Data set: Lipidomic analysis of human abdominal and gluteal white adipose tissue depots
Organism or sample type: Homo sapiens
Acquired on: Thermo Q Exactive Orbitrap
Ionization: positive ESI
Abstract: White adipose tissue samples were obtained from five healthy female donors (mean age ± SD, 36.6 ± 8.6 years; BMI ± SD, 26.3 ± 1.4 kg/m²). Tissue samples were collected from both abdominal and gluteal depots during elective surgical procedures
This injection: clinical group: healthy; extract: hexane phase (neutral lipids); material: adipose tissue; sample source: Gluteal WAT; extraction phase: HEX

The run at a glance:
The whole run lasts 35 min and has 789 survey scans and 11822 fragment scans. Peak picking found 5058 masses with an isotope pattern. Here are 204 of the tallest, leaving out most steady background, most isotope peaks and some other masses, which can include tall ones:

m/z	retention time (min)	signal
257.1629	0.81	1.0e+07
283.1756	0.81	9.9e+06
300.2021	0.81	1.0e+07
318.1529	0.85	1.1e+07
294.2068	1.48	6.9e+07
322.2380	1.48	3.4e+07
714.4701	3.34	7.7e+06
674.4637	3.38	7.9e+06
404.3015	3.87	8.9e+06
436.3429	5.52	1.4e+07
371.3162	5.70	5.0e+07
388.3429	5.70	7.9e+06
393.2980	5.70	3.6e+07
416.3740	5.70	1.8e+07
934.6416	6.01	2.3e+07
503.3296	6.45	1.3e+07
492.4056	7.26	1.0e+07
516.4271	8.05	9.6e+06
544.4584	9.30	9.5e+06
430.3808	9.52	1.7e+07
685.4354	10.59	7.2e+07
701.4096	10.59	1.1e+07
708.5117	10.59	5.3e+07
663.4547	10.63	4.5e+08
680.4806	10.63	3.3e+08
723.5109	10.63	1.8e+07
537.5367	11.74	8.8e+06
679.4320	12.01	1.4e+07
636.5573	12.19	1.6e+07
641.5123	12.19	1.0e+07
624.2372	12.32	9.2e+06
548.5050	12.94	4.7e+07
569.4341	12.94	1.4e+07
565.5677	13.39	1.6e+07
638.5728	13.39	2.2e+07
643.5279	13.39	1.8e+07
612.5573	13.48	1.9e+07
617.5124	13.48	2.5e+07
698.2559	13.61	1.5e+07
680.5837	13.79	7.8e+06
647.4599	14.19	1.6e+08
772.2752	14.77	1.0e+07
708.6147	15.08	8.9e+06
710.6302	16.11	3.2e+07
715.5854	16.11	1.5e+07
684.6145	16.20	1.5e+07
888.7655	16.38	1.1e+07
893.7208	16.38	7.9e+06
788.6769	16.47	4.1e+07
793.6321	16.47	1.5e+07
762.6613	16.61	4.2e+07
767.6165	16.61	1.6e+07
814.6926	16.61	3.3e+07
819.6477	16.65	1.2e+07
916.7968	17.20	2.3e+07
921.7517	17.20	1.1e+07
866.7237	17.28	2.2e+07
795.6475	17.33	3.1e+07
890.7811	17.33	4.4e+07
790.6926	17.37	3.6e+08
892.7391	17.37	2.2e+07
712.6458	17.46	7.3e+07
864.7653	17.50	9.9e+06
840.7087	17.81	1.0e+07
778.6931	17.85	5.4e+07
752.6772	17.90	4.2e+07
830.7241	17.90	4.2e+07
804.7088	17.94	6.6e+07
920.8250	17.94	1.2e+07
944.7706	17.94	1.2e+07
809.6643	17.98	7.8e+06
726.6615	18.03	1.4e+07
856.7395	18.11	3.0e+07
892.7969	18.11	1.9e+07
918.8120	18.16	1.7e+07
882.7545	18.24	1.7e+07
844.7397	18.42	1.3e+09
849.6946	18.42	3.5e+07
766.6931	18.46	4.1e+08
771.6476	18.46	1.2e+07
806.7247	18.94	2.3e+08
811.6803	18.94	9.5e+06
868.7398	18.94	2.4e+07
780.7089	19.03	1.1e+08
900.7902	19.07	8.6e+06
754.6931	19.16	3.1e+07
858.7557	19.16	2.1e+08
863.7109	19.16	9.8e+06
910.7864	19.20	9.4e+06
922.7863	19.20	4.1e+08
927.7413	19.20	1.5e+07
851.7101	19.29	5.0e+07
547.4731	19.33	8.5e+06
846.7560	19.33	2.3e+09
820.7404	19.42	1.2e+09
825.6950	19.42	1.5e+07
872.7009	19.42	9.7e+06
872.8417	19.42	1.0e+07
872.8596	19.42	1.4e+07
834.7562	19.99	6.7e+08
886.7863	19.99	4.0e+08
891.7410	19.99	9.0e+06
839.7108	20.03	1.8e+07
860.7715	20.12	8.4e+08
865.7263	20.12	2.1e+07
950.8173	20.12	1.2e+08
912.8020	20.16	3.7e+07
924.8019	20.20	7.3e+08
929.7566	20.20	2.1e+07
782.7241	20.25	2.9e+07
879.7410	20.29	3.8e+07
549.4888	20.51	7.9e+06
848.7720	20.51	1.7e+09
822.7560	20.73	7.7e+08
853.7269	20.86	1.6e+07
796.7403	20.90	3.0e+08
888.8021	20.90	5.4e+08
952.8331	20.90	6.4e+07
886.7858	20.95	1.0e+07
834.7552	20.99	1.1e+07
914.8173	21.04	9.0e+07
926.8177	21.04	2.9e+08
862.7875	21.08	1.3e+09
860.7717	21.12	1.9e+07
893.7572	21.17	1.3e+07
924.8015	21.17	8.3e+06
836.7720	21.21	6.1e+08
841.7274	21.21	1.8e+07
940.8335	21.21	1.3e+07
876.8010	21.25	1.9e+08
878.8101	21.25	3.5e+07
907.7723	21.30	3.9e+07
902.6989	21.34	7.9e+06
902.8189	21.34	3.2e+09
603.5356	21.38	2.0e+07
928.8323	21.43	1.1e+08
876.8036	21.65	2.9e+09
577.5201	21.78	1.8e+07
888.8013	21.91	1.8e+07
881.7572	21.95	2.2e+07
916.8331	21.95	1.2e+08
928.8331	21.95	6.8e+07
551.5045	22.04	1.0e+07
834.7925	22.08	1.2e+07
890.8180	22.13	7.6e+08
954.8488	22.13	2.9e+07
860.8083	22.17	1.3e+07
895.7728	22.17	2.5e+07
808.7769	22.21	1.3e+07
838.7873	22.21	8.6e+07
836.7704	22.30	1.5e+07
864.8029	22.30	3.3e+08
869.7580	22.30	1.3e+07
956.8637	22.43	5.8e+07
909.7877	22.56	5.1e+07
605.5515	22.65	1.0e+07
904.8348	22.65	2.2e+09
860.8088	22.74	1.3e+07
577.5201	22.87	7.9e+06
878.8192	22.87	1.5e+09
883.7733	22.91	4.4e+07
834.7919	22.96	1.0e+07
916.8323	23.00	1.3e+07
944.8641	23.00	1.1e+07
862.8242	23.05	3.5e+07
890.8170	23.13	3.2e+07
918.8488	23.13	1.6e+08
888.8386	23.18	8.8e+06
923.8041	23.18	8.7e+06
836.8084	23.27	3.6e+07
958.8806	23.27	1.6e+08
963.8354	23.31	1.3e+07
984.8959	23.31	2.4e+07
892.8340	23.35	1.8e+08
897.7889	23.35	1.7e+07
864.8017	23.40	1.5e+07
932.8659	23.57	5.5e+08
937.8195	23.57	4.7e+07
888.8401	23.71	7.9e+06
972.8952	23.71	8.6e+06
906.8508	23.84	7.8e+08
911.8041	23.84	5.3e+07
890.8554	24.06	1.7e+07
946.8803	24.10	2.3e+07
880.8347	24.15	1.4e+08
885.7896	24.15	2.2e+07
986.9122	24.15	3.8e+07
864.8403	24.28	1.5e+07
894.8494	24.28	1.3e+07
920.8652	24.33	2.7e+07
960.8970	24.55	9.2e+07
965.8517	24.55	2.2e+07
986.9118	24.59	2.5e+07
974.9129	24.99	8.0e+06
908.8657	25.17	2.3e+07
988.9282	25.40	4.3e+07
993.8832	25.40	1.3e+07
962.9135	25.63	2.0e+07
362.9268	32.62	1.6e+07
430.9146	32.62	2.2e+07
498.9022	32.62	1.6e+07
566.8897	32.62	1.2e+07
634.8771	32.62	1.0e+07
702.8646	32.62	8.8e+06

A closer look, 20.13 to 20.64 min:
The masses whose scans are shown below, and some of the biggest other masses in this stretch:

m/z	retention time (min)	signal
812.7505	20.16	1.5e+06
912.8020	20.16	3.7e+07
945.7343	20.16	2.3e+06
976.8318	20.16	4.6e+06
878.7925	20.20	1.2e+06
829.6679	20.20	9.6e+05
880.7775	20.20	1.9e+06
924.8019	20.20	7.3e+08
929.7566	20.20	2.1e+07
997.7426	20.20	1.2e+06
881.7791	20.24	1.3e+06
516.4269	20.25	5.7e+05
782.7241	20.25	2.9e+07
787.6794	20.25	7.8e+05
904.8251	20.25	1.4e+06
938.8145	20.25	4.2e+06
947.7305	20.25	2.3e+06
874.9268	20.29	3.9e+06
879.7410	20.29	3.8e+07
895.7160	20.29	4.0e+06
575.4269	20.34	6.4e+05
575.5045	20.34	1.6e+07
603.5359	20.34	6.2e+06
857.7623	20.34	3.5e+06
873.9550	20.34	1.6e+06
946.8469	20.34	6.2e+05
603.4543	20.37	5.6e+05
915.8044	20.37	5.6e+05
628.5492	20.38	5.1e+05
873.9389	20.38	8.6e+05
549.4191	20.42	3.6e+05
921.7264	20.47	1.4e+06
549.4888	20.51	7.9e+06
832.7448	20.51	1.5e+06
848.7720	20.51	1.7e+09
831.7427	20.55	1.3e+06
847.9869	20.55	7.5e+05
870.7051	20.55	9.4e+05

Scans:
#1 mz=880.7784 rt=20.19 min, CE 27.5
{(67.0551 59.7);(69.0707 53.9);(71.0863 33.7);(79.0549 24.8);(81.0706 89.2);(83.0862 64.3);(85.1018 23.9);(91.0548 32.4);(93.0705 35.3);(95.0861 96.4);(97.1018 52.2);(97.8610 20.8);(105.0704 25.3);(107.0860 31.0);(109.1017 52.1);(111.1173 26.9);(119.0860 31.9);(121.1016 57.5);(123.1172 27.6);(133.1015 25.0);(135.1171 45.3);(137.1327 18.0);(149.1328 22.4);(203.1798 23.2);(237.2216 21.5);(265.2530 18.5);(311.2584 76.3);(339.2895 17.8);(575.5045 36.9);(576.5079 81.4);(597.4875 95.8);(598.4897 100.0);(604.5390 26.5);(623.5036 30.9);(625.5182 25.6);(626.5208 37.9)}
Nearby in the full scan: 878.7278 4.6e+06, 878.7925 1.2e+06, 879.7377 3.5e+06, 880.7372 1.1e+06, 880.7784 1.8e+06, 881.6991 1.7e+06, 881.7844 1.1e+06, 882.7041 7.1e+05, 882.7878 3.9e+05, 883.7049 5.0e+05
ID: Tentative composition C57H102NO5+. (p = 0.55).
Peaks: 67.0551 = C5H7+; 69.0707 = C5H9+; 71.0863 = C5H11+; 79.0549 = C6H7+; 81.0706 = C6H9+; 83.0862 = C6H11+; 85.1018 = C6H13+; 91.0548 = C7H7+; 93.0705 = C7H9+; 95.0861 = C7H11+; 97.1018 = C7H13+; 105.0704 = C8H9+; 107.0860 = C8H11+; 109.1017 = C8H13+; 111.1173 = C8H15+; 119.0860 = C9H11+; 133.1015 = C10H13+; 203.1798 = C15H23+; 237.2216 = C16H29O+; 265.2530 = C18H33O+; 575.5045 = C37H67O4+

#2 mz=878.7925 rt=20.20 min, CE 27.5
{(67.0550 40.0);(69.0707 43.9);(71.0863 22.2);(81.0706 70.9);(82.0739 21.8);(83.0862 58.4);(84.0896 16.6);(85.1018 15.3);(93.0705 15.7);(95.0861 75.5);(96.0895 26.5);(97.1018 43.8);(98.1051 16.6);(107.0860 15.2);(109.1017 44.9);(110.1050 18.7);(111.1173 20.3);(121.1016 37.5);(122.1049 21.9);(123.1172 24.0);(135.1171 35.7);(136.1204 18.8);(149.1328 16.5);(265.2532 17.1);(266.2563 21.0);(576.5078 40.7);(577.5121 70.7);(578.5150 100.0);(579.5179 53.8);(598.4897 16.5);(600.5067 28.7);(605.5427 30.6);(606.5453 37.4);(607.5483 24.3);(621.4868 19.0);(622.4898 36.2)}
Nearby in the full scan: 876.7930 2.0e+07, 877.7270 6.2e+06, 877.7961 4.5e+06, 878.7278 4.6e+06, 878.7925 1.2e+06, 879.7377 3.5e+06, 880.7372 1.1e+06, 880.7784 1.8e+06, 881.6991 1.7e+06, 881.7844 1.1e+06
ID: Low-mass fragments fit 111.1173 C8H15+, 109.1017 C8H13+, 107.0860 C8H11+, 97.1018 C7H13+, 95.0861 C7H11+, 93.0705 C7H9+, 85.1018 C6H13+, 83.0862 C6H11+, 81.0706 C6H9+, 71.0863 C5H11+, 69.0707 C5H9+, 67.0550 C5H7+. No confident formula. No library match. The spectrum may be mixed.

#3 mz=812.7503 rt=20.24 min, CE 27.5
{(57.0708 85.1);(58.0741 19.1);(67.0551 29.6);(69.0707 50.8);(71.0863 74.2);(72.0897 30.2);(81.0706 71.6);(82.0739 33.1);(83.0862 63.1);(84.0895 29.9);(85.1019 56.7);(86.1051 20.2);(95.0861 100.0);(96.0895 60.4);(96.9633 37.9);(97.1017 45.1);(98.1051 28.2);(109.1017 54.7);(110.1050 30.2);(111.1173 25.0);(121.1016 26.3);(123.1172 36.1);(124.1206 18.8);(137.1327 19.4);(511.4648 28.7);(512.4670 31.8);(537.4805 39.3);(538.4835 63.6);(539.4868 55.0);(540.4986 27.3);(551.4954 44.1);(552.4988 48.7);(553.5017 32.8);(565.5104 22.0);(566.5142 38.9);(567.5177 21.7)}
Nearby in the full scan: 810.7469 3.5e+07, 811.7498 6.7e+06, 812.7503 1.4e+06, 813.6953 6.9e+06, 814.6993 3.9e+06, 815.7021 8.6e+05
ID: Low-mass fragments fit 111.1173 C8H15+, 109.1017 C8H13+, 97.1017 C7H13+, 95.0861 C7H11+, 85.1019 C6H13+, 83.0862 C6H11+, 81.0706 C6H9+, 71.0863 C5H11+, 69.0707 C5H9+, 67.0551 C5H7+. No confident formula. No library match.

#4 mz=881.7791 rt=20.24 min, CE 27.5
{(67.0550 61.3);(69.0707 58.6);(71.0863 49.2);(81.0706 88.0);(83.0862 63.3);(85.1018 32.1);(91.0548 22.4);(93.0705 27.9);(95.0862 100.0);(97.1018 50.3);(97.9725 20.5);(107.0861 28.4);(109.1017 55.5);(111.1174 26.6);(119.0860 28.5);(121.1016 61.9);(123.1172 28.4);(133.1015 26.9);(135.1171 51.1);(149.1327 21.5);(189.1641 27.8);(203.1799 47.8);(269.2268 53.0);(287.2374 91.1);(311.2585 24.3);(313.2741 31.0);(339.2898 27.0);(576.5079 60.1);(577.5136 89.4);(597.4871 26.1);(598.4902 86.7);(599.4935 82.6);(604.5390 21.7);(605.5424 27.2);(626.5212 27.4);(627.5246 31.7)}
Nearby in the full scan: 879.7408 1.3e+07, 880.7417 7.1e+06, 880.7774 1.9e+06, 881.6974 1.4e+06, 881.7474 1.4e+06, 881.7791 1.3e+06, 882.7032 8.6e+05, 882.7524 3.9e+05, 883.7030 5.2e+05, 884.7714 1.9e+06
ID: Low-mass fragments fit 133.1015 C10H13+, 119.0860 C9H11+, 111.1174 C8H15+, 109.1017 C8H13+, 107.0861 C8H11+, 97.1018 C7H13+, 95.0862 C7H11+, 93.0705 C7H9+, 91.0548 C7H7+, 85.1018 C6H13+, 83.0862 C6H11+, 81.0706 C6H9+, 71.0863 C5H11+, 69.0707 C5H9+, 67.0550 C5H7+. No confident formula. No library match. The spectrum may be mixed.

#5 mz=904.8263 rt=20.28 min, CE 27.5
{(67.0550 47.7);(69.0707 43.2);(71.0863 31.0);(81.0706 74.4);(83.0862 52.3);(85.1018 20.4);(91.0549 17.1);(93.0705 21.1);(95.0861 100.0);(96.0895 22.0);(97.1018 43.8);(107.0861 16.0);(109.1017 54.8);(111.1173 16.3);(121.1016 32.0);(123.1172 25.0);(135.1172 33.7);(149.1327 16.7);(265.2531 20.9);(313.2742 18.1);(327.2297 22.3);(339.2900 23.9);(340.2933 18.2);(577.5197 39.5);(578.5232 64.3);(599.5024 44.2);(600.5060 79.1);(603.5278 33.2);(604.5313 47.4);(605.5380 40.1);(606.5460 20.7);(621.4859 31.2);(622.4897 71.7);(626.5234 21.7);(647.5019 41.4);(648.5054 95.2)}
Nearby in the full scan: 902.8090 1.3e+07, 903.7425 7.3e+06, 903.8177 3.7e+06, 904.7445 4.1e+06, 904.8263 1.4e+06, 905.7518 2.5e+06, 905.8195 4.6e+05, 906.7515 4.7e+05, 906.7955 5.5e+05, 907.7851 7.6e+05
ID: Low-mass fragments fit 111.1173 C8H15+, 109.1017 C8H13+, 107.0861 C8H11+, 97.1018 C7H13+, 95.0861 C7H11+, 93.0705 C7H9+, 91.0549 C7H7+, 85.1018 C6H13+, 83.0862 C6H11+, 81.0706 C6H9+, 71.0863 C5H11+, 69.0707 C5H9+, 67.0550 C5H7+. No confident formula. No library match. The spectrum may be mixed.

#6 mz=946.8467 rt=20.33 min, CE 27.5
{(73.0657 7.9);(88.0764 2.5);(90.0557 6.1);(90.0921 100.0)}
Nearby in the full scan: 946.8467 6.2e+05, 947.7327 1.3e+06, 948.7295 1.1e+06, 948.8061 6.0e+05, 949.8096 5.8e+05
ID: Low-mass fragments fit 90.0921 C4H12NO+, 90.0557 C3H8NO2+, 73.0657 C4H9O+. No confident formula. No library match.

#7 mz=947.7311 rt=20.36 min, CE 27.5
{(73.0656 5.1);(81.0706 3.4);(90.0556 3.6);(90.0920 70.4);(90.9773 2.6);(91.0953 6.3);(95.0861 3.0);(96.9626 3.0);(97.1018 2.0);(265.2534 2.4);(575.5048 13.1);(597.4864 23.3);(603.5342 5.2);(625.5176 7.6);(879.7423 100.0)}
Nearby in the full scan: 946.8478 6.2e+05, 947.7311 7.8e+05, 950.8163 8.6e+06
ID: Low-mass fragments fit 90.0920 C4H12NO+, 73.0656 C4H9O+. No confident formula. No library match.

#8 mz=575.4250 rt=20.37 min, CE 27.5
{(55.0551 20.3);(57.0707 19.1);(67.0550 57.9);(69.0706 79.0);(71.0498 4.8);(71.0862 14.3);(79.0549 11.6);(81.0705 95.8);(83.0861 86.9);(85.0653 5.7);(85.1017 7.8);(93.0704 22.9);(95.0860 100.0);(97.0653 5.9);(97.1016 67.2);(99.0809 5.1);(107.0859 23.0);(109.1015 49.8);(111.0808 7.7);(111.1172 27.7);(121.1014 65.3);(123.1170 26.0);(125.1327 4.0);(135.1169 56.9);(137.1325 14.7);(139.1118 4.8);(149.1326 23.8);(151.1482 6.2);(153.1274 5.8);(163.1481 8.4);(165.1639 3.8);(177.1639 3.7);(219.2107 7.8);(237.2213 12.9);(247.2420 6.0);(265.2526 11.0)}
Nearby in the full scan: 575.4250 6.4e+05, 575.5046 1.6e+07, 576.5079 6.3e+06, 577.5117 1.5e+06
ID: Ranked ion formulas (unconfirmed): C42H55O+ 0.75. If right, neutral C42H54O, [M+H]+. Under C42H55O+: fragments: 163.1481 C12H19+, 153.1274 C10H17O+, 151.1482 C11H19+, 139.1118 C9H15O+, 125.1327 C9H17+, 111.1172 C8H15+, 111.0808 C7H11O+, 109.1015 C8H13+, 107.0859 C8H11+, 99.0809 C6H11O+, 97.1016 C7H13+, 97.0653 C6H9O+, 95.0860 C7H11+, 93.0704 C7H9+, 85.1017 C6H13+, 85.0653 C5H9O+, 83.0861 C6H11+, 81.0705 C6H9+, 79.0549 C6H7+, 71.0862 C5H11+, 71.0498 C4H7O+, 69.0706 C5H9+, 67.0550 C5H7+, 57.0707 C4H9+, 55.0551 C4H7+. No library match. The spectrum may be mixed.

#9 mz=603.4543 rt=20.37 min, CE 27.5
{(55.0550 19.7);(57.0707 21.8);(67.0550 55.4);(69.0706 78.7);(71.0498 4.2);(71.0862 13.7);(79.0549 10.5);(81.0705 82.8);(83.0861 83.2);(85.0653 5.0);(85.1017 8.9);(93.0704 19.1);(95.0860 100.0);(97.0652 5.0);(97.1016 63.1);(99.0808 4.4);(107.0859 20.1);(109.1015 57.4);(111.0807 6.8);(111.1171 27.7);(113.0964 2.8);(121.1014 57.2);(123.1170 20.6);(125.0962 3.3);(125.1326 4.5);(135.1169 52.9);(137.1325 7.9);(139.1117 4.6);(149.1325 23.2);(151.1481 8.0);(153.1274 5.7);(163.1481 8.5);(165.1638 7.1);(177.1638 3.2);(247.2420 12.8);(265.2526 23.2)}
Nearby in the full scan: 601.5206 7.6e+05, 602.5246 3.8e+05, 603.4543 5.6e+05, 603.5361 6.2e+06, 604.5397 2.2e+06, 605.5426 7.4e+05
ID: Low-mass fragments fit 111.1171 C8H15+, 111.0807 C7H11O+, 109.1015 C8H13+, 107.0859 C8H11+, 97.1016 C7H13+, 97.0652 C6H9O+, 95.0860 C7H11+, 93.0704 C7H9+, 85.1017 C6H13+, 85.0653 C5H9O+, 83.0861 C6H11+, 81.0705 C6H9+, 79.0549 C6H7+, 71.0862 C5H11+, 69.0706 C5H9+, 67.0550 C5H7+, 57.0707 C4H9+, 55.0550 C4H7+. No confident formula. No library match. The spectrum may be mixed.

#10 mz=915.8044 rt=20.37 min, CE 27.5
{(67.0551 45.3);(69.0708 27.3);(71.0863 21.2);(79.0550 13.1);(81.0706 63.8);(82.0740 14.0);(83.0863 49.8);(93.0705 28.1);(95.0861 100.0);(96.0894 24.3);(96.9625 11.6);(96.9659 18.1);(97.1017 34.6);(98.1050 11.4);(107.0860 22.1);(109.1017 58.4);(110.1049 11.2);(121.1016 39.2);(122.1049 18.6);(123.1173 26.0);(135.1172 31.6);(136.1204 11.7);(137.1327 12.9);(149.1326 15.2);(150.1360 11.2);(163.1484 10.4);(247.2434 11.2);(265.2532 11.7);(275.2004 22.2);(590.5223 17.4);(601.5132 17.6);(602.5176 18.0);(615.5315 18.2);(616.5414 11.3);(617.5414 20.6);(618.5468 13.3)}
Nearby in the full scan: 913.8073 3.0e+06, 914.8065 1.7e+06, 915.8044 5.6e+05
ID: Low-mass fragments fit 163.1484 C12H19+, 109.1017 C8H13+, 107.0860 C8H11+, 97.1017 C7H13+, 95.0861 C7H11+, 93.0705 C7H9+, 83.0863 C6H11+, 81.0706 C6H9+, 79.0550 C6H7+, 71.0863 C5H11+, 69.0708 C5H9+, 67.0551 C5H7+. No confident formula. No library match.

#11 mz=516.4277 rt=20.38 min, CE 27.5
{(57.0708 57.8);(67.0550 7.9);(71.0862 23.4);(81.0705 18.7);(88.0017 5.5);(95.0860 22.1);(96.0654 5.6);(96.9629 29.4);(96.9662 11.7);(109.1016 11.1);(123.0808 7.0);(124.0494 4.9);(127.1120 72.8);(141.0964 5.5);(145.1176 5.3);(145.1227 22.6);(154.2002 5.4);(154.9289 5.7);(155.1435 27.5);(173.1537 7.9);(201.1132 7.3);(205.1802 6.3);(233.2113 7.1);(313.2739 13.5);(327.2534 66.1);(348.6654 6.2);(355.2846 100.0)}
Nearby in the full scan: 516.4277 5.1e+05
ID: Ion formula C29H58NO6+; adduct and structure open. (p = 1.00). Class: Glycerolipids.
Peaks: 57.0708 = C4H9+; 67.0550 = C5H7+; 71.0862 = C5H11+; 81.0705 = C6H9+; 95.0860 = C7H11+; 109.1016 = C8H13+; 123.0808 = C8H11O+; 127.1120 = C8H15O+; 145.1227 = C8H17O2+; 155.1435 = C10H19O+; 173.1537 = C10H21O2+; 201.1132 = C10H17O4+; 205.1802 = C11H25O3+; 233.2113 = C13H29O3+

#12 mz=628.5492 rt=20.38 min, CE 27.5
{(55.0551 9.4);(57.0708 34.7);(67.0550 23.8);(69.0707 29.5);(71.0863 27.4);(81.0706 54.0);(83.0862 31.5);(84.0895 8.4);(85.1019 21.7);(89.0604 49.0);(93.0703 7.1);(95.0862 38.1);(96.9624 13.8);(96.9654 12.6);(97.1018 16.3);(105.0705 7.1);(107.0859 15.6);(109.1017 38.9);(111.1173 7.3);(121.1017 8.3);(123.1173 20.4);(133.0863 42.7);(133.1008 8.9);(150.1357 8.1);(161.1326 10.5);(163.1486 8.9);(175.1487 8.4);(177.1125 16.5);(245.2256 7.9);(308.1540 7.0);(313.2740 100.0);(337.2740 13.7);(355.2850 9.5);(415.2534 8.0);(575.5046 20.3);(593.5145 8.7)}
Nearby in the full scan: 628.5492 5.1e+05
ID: Ion formula C37H74NO6+; adduct and structure open. (p = 0.95). Class: Glycerolipids.
Peaks: 55.0551 = C4H7+; 57.0708 = C4H9+; 67.0550 = C5H7+; 69.0707 = C5H9+; 71.0863 = C5H11+; 81.0706 = C6H9+; 83.0862 = C6H11+; 85.1019 = C6H13+; 93.0703 = C7H9+; 95.0862 = C7H11+; 97.1018 = C7H13+; 105.0705 = C8H9+; 107.0859 = C8H11+; 109.1017 = C8H13+; 111.1173 = C8H15+; 133.1008 = C10H13+; 161.1326 = C12H17+; 163.1486 = C12H19+; 175.1487 = C13H19+; 355.2850 = C21H39O4+; 575.5046 = C37H67O4+ (2 H2O + NH3 lost)

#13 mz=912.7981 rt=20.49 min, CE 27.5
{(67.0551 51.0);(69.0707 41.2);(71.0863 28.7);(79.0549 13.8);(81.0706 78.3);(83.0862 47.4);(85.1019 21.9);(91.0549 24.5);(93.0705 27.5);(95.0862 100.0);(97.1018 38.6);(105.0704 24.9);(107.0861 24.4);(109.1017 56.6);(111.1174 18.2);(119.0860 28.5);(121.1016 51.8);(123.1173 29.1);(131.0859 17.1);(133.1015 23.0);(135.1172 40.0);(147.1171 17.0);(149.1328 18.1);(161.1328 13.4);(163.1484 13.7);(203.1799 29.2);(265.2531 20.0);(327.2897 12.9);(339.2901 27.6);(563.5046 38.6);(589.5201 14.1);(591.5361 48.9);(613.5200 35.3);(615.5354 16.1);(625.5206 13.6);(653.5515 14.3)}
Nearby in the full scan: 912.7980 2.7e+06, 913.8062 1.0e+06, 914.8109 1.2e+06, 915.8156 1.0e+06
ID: C58H106NO6+; most likely C58H102O6 as [M+NH4]+. No structure assigned. (p = 0.94). Class: Glycerolipids.
Peaks: 67.0551 = C5H7+; 69.0707 = C5H9+; 71.0863 = C5H11+; 79.0549 = C6H7+; 81.0706 = C6H9+; 83.0862 = C6H11+; 85.1019 = C6H13+; 91.0549 = C7H7+; 93.0705 = C7H9+; 95.0862 = C7H11+; 97.1018 = C7H13+; 105.0704 = C8H9+; 107.0861 = C8H11+; 109.1017 = C8H13+; 111.1174 = C8H15+; 119.0860 = C9H11+; 131.0859 = C10H11+; 133.1015 = C10H13+; 147.1171 = C11H15+; 161.1328 = C12H17+; 163.1484 = C12H19+; 203.1799 = C15H23+; 265.2531 = C18H33O+; 339.2901 = C21H39O3+; 563.5046 = C36H67O4+; 589.5201 = C38H69O4+; 591.5361 = C38H71O4+; 613.5200 = C40H69O4+; 625.5206 = C41H69O4+; 653.5515 = C43H73O4+

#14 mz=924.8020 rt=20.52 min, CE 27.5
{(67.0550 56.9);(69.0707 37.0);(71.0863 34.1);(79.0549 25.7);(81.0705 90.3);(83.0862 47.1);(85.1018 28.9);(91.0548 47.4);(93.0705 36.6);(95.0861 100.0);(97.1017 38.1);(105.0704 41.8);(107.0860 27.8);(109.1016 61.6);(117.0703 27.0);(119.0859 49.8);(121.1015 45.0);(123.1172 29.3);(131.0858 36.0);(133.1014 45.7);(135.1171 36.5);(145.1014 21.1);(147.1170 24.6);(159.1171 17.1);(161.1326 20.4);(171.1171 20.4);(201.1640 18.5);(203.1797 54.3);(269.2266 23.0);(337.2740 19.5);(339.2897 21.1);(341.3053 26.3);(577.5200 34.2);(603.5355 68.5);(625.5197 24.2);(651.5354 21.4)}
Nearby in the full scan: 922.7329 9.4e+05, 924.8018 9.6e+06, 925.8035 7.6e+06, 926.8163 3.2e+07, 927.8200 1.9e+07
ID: Lipid: TG 56:6 (C59H102O6, [M+NH4]+).
Peaks: 67.0550 = C5H7+; 69.0707 = C5H9+; 71.0863 = C5H11+; 79.0549 = C6H7+; 81.0705 = C6H9+; 83.0862 = C6H11+; 85.1018 = C6H13+; 91.0548 = C7H7+; 93.0705 = C7H9+; 95.0861 = C7H11+; 97.1017 = C7H13+; 105.0704 = C8H9+; 107.0860 = C8H11+; 109.1016 = C8H13+; 117.0703 = C9H9+; 119.0859 = C9H11+; 131.0858 = C10H11+; 133.1014 = C10H13+; 145.1014 = C11H13+; 147.1170 = C11H15+; 159.1171 = C12H15+; 161.1326 = C12H17+; 171.1171 = C13H15+; 201.1640 = C15H21+; 203.1797 = C15H23+; 577.5200 = C37H69O4+; 603.5355 = C39H71O4+

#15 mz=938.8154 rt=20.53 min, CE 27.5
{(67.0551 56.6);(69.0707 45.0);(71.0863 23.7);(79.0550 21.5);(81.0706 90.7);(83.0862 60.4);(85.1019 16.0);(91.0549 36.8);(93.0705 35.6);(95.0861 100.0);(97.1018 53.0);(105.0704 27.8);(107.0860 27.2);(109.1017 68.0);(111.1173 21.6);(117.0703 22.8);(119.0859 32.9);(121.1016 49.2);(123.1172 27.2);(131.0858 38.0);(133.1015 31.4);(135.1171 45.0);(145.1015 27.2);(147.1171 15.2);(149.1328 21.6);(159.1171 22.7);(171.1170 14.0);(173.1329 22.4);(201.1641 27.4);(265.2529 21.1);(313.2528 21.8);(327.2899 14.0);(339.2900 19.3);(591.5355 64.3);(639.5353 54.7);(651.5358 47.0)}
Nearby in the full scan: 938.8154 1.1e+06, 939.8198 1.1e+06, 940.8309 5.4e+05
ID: Lipid: TG 57:6 (C60H104O6, [M+NH4]+). Sum composition; the individual chains are not resolved.
Peaks: 67.0551 = C5H7+; 69.0707 = C5H9+; 71.0863 = C5H11+; 79.0550 = C6H7+; 81.0706 = C6H9+; 83.0862 = C6H11+; 85.1019 = C6H13+; 91.0549 = C7H7+; 93.0705 = C7H9+; 95.0861 = C7H11+; 97.1018 = C7H13+; 105.0704 = C8H9+; 107.0860 = C8H11+; 109.1017 = C8H13+; 111.1173 = C8H15+; 117.0703 = C9H9+; 119.0859 = C9H11+; 131.0858 = C10H11+; 133.1015 = C10H13+; 145.1015 = C11H13+; 147.1171 = C11H15+; 159.1171 = C12H15+; 171.1170 = C13H15+; 173.1329 = C13H17+; 201.1641 = C15H21+; 265.2529 = C18H33O+; 327.2899 = C20H39O3+; 339.2900 = C21H39O3+; 591.5355 = C38H71O4+; 651.5358 = C43H71O4+

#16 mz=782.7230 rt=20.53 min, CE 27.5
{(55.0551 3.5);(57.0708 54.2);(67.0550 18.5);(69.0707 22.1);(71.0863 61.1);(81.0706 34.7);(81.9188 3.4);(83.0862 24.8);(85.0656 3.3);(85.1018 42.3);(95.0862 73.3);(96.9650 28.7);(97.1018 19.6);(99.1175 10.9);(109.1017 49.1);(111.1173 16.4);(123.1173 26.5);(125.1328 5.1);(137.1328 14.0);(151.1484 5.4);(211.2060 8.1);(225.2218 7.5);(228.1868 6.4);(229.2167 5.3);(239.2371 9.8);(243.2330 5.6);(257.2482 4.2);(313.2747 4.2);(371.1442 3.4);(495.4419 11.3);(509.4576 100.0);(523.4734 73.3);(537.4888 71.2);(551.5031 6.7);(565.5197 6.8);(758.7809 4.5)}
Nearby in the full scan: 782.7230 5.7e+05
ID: Level 3: TG 45:0 | C48H92O6 | [M+NH4]+.
Peaks: 57.0708 = C4H9+; 67.0550 = C5H7+; 69.0707 = C5H9+; 71.0863 = C5H11+; 81.0706 = C6H9+; 83.0862 = C6H11+; 85.1018 = C6H13+; 95.0862 = C7H11+; 97.1018 = C7H13+; 99.1175 = C7H15+; 109.1017 = C8H13+; 111.1173 = C8H15+; 125.1328 = C9H17+; 151.1484 = C11H19+; 211.2060 = C14H27O+; 225.2218 = C15H29O+; 229.2167 = C14H29O2+; 239.2371 = C16H31O+; 243.2330 = C15H31O2+; 257.2482 = C16H33O2+; 313.2747 = C19H37O3+; 495.4419 = C31H59O4+; 509.4576 = C32H61O4+; 523.4734 = C33H63O4+; 537.4888 = C34H65O4+

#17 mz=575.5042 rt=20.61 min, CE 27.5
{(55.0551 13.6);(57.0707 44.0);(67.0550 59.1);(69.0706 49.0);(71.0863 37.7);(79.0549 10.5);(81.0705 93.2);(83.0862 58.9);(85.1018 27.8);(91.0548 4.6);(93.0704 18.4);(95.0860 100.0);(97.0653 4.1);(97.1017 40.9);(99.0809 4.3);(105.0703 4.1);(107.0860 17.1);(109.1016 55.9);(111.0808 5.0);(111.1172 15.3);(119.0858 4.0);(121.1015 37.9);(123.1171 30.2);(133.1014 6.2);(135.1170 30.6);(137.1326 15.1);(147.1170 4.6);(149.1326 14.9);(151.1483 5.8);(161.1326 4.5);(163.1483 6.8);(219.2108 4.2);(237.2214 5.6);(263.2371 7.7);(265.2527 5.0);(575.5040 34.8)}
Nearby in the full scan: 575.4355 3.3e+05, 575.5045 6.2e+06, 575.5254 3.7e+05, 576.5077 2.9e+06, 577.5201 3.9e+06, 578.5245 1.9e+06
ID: Ion formula C37H67O4+; adduct and structure open. (p = 1.00). Class: Glycerolipids.
Peaks: 55.0551 = C4H7+; 57.0707 = C4H9+; 67.0550 = C5H7+; 69.0706 = C5H9+; 71.0863 = C5H11+; 79.0549 = C6H7+; 81.0705 = C6H9+; 83.0862 = C6H11+; 85.1018 = C6H13+; 91.0548 = C7H7+; 93.0704 = C7H9+; 95.0860 = C7H11+; 97.0653 = C6H9O+; 97.1017 = C7H13+; 99.0809 = C6H11O+; 105.0703 = C8H9+; 107.0860 = C8H11+; 109.1016 = C8H13+; 111.0808 = C7H11O+; 111.1172 = C8H15+; 133.1014 = C10H13+; 147.1170 = C11H15+; 151.1483 = C11H19+; 161.1326 = C12H17+; 163.1483 = C12H19+; 219.2108 = C16H27+; 237.2214 = C16H29O+; 575.5040 = C37H67O4+ (precursor)

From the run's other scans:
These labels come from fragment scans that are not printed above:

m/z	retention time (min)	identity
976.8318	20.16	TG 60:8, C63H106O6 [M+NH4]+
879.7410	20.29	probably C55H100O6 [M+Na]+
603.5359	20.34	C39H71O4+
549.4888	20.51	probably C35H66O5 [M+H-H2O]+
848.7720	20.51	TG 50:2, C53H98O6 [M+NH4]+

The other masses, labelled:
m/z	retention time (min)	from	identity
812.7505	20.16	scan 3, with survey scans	probably an isotope peak of 808.7403
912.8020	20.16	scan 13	probably C58H102O6 [M+NH4]+
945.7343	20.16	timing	probably [M+K]+ of the molecule that gives 924.8019 (TG 56:6)
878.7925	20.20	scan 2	unassigned
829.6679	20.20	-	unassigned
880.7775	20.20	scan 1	tentatively C57H102NO5+
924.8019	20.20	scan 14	TG 56:6, C59H102O6 [M+NH4]+
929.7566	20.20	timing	probably [M+Na]+ of the molecule that gives 924.8019 (TG 56:6)
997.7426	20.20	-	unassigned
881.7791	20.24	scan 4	unassigned
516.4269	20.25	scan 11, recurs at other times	C29H58NO6+ (perhaps background, or a peak's tail)
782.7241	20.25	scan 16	TG 45:0, C48H92O6 [M+NH4]+
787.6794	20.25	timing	probably [M+Na]+ of the molecule that gives 782.7241 (TG 45:0)
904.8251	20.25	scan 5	unassigned
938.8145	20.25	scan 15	TG 57:6, C60H104O6 [M+NH4]+
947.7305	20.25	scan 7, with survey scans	probably an isotope peak of 945.7343
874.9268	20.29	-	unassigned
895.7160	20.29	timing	probably [M+K]+ of the molecule that gives 879.7410 (C55H100O6)
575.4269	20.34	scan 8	unassigned
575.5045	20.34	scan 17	C37H67O4+
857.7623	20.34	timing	probably [M+H]+ of the molecule that gives 879.7410 (C55H100O6)
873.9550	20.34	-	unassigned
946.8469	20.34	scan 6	unassigned
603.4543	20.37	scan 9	unassigned
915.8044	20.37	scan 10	unassigned
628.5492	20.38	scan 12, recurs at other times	C37H74NO6+ (perhaps background, or a peak's tail)
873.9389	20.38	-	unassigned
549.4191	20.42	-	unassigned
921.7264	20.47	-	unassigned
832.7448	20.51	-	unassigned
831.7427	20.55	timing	probably [M+H]+ of the molecule that gives 848.7720 (TG 50:2)
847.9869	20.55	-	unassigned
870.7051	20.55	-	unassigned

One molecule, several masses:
- At 20.20 min, 3 masses probably come from one molecule, TG 56:6 (C59H102O6): 924.8019 [M+NH4]+, 929.7566 [M+Na]+ and 945.7343 [M+K]+.
- At 20.25 min, 2 masses probably come from one molecule, TG 45:0 (C48H92O6): 782.7241 [M+NH4]+ and 787.6794 [M+Na]+.
- At 20.29 min, 3 masses probably come from one molecule, C55H100O6: 879.7410 [M+Na]+, 857.7623 [M+H]+ and 895.7160 [M+K]+.
- At 20.51 min, 2 masses probably come from one molecule, TG 50:2 (C53H98O6): 848.7720 [M+NH4]+ and 831.7427 [M+H]+.